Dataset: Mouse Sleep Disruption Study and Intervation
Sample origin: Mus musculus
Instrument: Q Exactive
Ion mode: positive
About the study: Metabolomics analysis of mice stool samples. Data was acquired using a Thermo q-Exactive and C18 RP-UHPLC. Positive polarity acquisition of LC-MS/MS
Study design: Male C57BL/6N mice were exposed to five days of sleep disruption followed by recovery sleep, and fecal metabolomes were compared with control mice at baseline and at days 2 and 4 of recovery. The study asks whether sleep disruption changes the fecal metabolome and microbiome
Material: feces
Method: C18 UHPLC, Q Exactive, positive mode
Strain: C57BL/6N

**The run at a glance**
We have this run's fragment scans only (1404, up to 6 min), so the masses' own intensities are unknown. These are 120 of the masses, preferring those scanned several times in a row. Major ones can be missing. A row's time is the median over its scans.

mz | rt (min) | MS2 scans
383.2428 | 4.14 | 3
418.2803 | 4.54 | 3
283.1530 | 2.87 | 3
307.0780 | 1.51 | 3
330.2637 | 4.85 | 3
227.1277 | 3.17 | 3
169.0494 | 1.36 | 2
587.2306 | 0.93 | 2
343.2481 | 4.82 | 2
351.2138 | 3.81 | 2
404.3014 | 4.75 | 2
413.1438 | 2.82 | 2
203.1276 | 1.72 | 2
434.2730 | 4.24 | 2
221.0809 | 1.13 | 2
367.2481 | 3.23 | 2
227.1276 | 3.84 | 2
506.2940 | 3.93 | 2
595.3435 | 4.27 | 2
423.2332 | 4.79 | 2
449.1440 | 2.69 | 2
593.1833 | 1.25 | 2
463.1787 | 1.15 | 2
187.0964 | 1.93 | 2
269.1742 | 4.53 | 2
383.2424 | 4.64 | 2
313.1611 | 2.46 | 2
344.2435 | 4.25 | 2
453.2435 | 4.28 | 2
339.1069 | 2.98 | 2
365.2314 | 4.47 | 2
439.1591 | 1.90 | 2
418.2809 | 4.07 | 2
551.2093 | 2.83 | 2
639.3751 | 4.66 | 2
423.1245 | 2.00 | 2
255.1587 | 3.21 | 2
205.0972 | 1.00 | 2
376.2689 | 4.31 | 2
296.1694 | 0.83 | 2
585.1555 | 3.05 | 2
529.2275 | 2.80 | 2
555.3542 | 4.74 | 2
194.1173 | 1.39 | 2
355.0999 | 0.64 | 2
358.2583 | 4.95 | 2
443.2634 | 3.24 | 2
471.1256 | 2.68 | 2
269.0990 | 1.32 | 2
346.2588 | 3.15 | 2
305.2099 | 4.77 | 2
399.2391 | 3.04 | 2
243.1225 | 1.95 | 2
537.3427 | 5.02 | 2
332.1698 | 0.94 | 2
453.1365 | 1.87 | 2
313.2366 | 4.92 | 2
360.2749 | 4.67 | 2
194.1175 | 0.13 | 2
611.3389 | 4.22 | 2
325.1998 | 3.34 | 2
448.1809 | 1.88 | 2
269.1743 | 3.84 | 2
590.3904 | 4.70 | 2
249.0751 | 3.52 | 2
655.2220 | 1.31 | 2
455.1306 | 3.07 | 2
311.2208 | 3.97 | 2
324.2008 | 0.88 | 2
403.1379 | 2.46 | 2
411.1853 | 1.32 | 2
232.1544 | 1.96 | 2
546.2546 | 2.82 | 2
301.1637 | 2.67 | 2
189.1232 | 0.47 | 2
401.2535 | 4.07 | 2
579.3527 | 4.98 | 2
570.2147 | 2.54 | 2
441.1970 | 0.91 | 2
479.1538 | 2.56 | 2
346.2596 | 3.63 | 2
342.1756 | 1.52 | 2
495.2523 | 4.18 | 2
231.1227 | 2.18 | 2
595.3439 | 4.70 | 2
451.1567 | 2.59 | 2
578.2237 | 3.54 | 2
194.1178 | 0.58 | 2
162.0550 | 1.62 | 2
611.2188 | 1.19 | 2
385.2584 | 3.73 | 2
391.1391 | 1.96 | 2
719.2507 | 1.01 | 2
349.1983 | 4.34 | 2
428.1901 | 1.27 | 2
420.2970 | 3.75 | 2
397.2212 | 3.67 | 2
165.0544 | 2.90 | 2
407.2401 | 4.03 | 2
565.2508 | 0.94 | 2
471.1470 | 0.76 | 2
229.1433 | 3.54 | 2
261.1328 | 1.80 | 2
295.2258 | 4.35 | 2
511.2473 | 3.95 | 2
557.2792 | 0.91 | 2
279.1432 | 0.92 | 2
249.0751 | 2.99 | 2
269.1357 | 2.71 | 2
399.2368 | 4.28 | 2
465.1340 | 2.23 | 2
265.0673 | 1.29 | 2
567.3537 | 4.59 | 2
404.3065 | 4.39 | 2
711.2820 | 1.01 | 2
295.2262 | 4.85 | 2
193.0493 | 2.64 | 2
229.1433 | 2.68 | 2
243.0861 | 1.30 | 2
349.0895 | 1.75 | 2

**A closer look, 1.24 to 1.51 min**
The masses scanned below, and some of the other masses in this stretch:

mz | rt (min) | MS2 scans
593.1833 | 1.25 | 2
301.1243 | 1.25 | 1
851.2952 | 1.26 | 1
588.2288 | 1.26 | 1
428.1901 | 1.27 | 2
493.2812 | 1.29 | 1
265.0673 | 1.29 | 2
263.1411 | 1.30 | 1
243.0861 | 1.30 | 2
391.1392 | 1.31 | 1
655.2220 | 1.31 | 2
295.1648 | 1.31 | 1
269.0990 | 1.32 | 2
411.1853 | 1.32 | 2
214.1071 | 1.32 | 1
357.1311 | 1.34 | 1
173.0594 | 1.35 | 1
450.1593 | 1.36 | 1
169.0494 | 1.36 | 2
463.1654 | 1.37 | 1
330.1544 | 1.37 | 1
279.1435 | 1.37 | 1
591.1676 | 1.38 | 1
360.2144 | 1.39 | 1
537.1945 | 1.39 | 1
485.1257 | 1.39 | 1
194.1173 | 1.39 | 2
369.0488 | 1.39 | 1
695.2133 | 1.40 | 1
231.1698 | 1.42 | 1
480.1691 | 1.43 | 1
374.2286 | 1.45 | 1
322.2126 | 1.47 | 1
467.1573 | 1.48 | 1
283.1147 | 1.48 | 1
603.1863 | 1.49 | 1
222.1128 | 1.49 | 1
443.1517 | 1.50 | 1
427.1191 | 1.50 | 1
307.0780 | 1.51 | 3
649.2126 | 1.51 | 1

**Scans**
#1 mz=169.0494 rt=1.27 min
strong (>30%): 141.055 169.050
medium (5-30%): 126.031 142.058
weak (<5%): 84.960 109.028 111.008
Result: Composition C8H9O4+; not identified further.
Assigned peaks: 169.050: C8H9O4+ (precursor) | 141.055: C7H9O3+ | 126.031: C6H6O3+• | 111.008: C5H3O3+

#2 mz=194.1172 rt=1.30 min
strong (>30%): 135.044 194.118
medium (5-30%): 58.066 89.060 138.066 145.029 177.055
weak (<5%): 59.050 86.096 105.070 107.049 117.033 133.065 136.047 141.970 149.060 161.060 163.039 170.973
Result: Best ion formula, uncertain: C11H16NO2+.
Assigned peaks: 194.118: C11H16NO2+ (precursor) | 149.060: C9H9O2+ | 135.044: C8H7O2+ | 133.065: C9H9O+ | 107.049: C7H7O+ | 105.070: C8H9+ | 86.096: C5H12N+ | 59.050: C3H7O+ | 58.066: C3H8N+
Candidates for C11H16NO2 [M]+, with the chance of each: (4-carboxyphenyl)methyl-trimethylazanium, C[N+](C)(C)Cc1ccc(C(=O)O)cc1 0.16 | other 0.84

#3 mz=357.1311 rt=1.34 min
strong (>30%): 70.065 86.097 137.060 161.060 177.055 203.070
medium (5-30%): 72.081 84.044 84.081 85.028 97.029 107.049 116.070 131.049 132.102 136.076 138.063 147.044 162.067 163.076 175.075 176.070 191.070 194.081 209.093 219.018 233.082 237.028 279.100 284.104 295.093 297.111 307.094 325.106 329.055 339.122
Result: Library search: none. No confident formula. Mass differences fit CH4O to 325.106, C2H4O2 to 297.111. Fragments with one fitting formula: 136.076 C8H10NO+, 116.070 C5H10NO2+, 97.029 C5H5O2+, 86.097 C5H12N+, 85.028 C4H5O2+, 84.081 C5H10N+, 84.044 C4H6NO+, 72.081 C4H10N+, 70.065 C4H8N+. Possible markers: 86.097 (leucine or isoleucine immonium), 84.081 (lysine or pipecolate immonium), 70.065 (proline immonium).

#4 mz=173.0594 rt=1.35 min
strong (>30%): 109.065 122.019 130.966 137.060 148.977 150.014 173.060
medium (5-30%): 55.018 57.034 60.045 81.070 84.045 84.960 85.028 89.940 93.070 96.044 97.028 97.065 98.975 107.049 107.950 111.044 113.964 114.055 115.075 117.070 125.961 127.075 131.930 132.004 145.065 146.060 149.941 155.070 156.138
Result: Best ion formula, uncertain: C11H9O2+. Some main peaks are unassigned, so the spectrum may be mixed.

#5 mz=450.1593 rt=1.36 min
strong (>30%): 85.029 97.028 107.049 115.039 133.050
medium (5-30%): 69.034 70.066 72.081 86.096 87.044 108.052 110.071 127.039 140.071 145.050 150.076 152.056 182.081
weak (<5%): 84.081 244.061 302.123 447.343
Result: C18H28NO12+; most likely C18H24O12 as [M+NH4]+. No structure assigned.
Assigned peaks: 302.123: C13H20NO7+ | 182.081: C9H12NO3+ | 152.056: C4H10NO5+ | 150.076: C5H12NO4+ | 145.050: C6H9O4+ | 133.050: C5H9O4+ | 127.039: C6H7O3+ | 115.039: C5H7O3+ | 107.049: C7H7O+ | 97.028: C5H5O2+ | 87.044: C4H7O2+ | 85.029: C4H5O2+ | 69.034: C4H5O+
Candidates for C18H24O12 [M+NH4]+, with the chance of each: O=C(O)c1ccc(OC2OC(COC3OCC(O)(CO)C3O)C(O)C(O)C2O)cc1 0.19 | Apiosylglucosyl 4-hydroxybenzoate, O=C(OC1OC(COC2OCC(O)(CO)C2O)C(O)C(O)C1O)c1ccc(O)cc1 0.10 | other 0.71

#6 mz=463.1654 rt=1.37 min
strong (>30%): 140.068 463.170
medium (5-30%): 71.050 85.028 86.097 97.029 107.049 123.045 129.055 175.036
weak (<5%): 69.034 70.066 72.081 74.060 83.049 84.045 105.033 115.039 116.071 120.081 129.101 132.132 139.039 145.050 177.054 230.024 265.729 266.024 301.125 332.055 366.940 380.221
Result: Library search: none. No confident formula. Fragments with one fitting formula: 123.045 C7H7O2+, 97.029 C5H5O2+, 86.097 C5H12N+, 85.028 C4H5O2+, 71.050 C4H7O+, 70.066 C4H8N+.

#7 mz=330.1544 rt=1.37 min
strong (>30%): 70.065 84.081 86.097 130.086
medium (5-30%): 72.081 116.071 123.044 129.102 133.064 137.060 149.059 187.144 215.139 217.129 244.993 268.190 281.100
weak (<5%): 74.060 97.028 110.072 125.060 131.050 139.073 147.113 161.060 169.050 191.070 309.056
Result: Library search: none. No confident formula. Fragments with one fitting formula: 116.071 C5H10NO2+, 86.097 C5H12N+, 84.081 C5H10N+, 72.081 C4H10N+, 70.065 C4H8N+. Possible markers: 86.097 (leucine or isoleucine immonium), 84.081 (lysine or pipecolate immonium), 70.065 (proline immonium).

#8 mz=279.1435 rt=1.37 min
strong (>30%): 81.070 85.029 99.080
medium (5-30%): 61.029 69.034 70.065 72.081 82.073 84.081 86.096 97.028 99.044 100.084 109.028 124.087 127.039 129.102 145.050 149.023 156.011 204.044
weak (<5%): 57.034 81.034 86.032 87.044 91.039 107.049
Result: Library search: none. No confident formula. Mass differences fit C6H12O6 to 99.080. Fragments with one fitting formula: 124.087 C6H10N3+, 86.096 C5H12N+, 85.029 C4H5O2+, 84.081 C5H10N+, 81.070 C6H9+, 72.081 C4H10N+, 70.065 C4H8N+, 69.034 C4H5O+, 61.029 C2H5O2+. Possible markers: 86.096 (leucine or isoleucine immonium).

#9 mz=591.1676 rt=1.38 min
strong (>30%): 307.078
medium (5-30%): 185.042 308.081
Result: Composition C26H32NaO14+; not identified further.
Assigned peaks: 307.078: C13H16NaO7+ | 185.042: C6H10NaO5+

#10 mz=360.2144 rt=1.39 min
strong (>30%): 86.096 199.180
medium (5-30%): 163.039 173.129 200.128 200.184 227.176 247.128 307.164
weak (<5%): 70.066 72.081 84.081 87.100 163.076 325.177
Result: [M+H]+ of C16H29N3O6; a weak lead is Leu-Leu-Asp, CC(C)CC(N)C(=O)NC(CC(C)C)C(=O)NC(CC(=O)O)C(=O)O or something close to it.
Assigned peaks: 307.164: C16H23N2O4+ | 247.128: C10H19N2O5+ | 227.176: C12H23N2O2+ | 200.128: C10H18NO3+ | 199.180: C11H23N2O+ | 173.129: C8H17N2O2+ | 163.039: C9H7O3+ | 86.096: C5H12N+ | 72.081: C4H10N+
Candidates for C16H29N3O6 [M+H]+, with the chance of each: Leu-Leu-Asp, CC(C)CC(N)C(=O)NC(CC(C)C)C(=O)NC(CC(=O)O)C(=O)O 0.30 | Leu-Ile-Asp, CCC(C)C(NC(=O)C(N)CC(C)C)C(=O)NC(CC(=O)O)C(=O)O 0.07 | Ile-Leu-Asp, CCC(C)C(N)C(=O)NC(CC(C)C)C(=O)NC(CC(=O)O)C(=O)O 0.05 | Ile-Ile-Asp, CCC(C)C(N)C(=O)NC(C(=O)NC(CC(=O)O)C(=O)O)C(C)CC 0.05 | other 0.53

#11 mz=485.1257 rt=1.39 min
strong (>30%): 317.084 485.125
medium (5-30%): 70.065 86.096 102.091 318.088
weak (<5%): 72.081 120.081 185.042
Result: C19H26NaO13+; most likely C19H26O13 as [M+Na]+. No structure assigned. This ion alone may not settle the call.
Assigned peaks: 485.125: C19H26NaO13+ (precursor) | 317.084: C11H18NaO9+

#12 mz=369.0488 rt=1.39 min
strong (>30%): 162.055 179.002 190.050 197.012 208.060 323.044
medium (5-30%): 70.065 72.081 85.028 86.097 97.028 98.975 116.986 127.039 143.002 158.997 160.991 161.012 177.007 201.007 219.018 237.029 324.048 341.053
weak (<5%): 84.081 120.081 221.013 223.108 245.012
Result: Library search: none. No confident formula. Mass differences fit CH2O2 to 323.044. Fragments with one fitting formula: 86.097 C5H12N+, 85.028 C4H5O2+, 72.081 C4H10N+, 70.065 C4H8N+.

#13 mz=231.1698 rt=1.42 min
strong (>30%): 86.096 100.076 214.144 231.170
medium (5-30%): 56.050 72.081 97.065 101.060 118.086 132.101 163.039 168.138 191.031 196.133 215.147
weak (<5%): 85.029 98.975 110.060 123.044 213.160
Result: C11H23N2O3+; most likely C11H22N2O3 as [M+H]+. No structure assigned. Likely class: Carboxylic acids and derivatives.
Assigned peaks: 231.170: C11H23N2O3+ (precursor) | 214.144: C11H20NO3+ | 213.160: C11H21N2O2+ | 196.133: C11H18NO2+ | 168.138: C10H18NO+ | 132.101: C6H14NO2+ | 118.086: C5H12NO2+ | 110.060: C6H8NO+ | 101.060: C5H9O2+ | 100.076: C5H10NO+ | 97.065: C6H9O+ | 86.096: C5H12N+ | 85.029: C4H5O2+ | 72.081: C4H10N+ | 56.050: C3H6N+
Candidates for C11H22N2O3 [M+H]+, with the chance of each: 2-(5-aminopentanoylamino)-4-methylpentanoic acid, CC(C)CC(NC(=O)CCCCN)C(=O)O 0.36 | other 0.64

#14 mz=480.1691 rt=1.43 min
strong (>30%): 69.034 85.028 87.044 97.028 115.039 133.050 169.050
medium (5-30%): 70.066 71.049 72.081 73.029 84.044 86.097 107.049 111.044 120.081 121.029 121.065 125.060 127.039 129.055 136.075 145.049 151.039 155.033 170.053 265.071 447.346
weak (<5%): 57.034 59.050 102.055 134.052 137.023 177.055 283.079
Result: Elutes with scan 11, and the two masses fit one molecule, C19H26O13, as [M+Na]+ there and [M+NH4]+ here. So this ion is probably C19H30NO13+.
Assigned peaks: 177.055: C10H9O3+ | 169.050: C8H9O4+ | 155.033: C7H7O4+ | 151.039: C8H7O3+ | 145.049: C6H9O4+ | 133.050: C5H9O4+ | 129.055: C6H9O3+ | 127.039: C6H7O3+ | 125.060: C7H9O2+ | 121.065: C8H9O+ | 121.029: C7H5O2+ | 115.039: C5H7O3+ | 111.044: C6H7O2+ | 107.049: C7H7O+ | 97.028: C5H5O2+ | 87.044: C4H7O2+ | 85.028: C4H5O2+ | 73.029: C3H5O2+ | 71.049: C4H7O+ | 69.034: C4H5O+ | 57.034: C3H5O+

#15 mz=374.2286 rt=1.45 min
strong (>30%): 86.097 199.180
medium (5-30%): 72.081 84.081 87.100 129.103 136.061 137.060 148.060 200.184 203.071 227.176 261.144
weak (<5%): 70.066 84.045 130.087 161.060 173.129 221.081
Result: [M+H]+ of C17H31N3O6; a weak lead is Ile-Ile-Glu, CCC(C)C(N)C(=O)NC(C(=O)NC(CCC(=O)O)C(=O)O)C(C)CC or something close to it.
Assigned peaks: 261.144: C11H21N2O5+ | 227.176: C12H23N2O2+ | 203.071: C12H11O3+ | 199.180: C11H23N2O+ | 148.060: C5H10NO4+ | 137.060: C8H9O2+ | 136.061: C4H10NO4+ | 129.103: C6H13N2O+ | 86.097: C5H12N+ | 84.081: C5H10N+ | 72.081: C4H10N+
Candidates for C17H31N3O6 [M+H]+, with the chance of each: Ile-Ile-Glu, CCC(C)C(N)C(=O)NC(C(=O)NC(CCC(=O)O)C(=O)O)C(C)CC 0.16 | Leu-Leu-Glu, CC(C)CC(N)C(=O)NC(CC(C)C)C(=O)NC(CCC(=O)O)C(=O)O 0.10 | Ile-Leu-Glu, CCC(C)C(N)C(=O)NC(CC(C)C)C(=O)NC(CCC(=O)O)C(=O)O 0.07 | Leu-Ile-Glu, CCC(C)C(NC(=O)C(N)CC(C)C)C(=O)NC(CCC(=O)O)C(=O)O 0.05 | other 0.62

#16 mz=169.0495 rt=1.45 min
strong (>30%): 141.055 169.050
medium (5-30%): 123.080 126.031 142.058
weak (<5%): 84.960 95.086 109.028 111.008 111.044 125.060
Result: Composition C8H9O4+; not identified further. Likely class: Organooxygen compounds. May be an in-source fragment.
Assigned peaks: 169.050: C8H9O4+ (precursor) | 141.055: C7H9O3+ | 126.031: C6H6O3+• | 125.060: C7H9O2+ | 111.044: C6H7O2+

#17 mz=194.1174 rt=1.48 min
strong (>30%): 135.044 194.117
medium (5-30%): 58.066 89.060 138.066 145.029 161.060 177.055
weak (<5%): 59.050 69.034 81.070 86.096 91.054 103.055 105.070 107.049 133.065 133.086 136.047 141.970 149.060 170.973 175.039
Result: Composition C11H16NO2+; not identified further.
Assigned peaks: 194.117: C11H16NO2+ (precursor) | 149.060: C9H9O2+ | 135.044: C8H7O2+ | 133.065: C9H9O+ | 107.049: C7H7O+ | 105.070: C8H9+ | 91.054: C7H7+ | 86.096: C5H12N+ | 81.070: C6H9+ | 69.034: C4H5O+ | 59.050: C3H7O+ | 58.066: C3H8N+

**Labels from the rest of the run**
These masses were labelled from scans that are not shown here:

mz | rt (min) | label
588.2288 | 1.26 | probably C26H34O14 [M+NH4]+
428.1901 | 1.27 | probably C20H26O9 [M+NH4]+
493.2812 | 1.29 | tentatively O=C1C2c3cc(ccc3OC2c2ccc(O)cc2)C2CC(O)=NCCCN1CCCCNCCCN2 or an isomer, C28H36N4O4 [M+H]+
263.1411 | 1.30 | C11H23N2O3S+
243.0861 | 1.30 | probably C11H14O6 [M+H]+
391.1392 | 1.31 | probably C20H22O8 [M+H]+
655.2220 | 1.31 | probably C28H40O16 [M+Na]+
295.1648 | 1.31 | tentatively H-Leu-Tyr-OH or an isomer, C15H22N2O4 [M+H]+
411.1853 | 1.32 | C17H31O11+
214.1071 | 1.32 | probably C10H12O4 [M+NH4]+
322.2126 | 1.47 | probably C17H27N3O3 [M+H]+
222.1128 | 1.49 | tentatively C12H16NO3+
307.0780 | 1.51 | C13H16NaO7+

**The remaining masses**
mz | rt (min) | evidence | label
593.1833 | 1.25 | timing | probably [M+Na]+ of the molecule that gives 588.2288 (C26H34O14)
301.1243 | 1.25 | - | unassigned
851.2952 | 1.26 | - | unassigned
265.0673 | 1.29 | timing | probably [M+Na]+ of the molecule that gives 243.0861 (C11H14O6)
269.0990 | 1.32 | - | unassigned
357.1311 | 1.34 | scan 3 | unassigned
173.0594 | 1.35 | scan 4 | tentatively C11H9O2+ (the spectrum may be mixed)
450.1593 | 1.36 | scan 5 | probably C18H24O12 [M+NH4]+
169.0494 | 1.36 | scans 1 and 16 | C8H9O4+
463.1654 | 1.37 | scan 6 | unassigned
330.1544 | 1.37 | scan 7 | unassigned
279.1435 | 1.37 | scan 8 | unassigned
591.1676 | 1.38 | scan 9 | C26H32NaO14+
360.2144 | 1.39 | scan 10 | tentatively Leu-Leu-Asp or an isomer, C16H29N3O6 [M+H]+
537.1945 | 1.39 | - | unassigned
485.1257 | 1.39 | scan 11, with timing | probably [M+Na]+ of the molecule that gives 480.1691 (C19H26O13)
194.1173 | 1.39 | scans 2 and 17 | tentatively C11H16NO2+
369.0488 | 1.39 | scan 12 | unassigned
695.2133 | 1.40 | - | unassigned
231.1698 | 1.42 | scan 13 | probably C11H22N2O3 [M+H]+
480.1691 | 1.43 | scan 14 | probably C19H26O13 [M+NH4]+
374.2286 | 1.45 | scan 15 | tentatively Ile-Ile-Glu or an isomer, C17H31N3O6 [M+H]+
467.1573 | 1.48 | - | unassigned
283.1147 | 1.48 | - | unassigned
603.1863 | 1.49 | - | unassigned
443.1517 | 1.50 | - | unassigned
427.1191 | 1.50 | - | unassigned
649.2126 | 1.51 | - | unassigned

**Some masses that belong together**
- At 1.26 min, 2 masses probably come from one molecule, C26H34O14: 588.2288 [M+NH4]+ and 593.1833 [M+Na]+.
- At 1.30 min, 2 masses probably come from one molecule, C11H14O6: 243.0861 [M+H]+ and 265.0673 [M+Na]+.
- At 1.43 min, 2 masses probably come from one molecule, C19H26O13: 480.1691 [M+NH4]+ and 485.1257 [M+Na]+.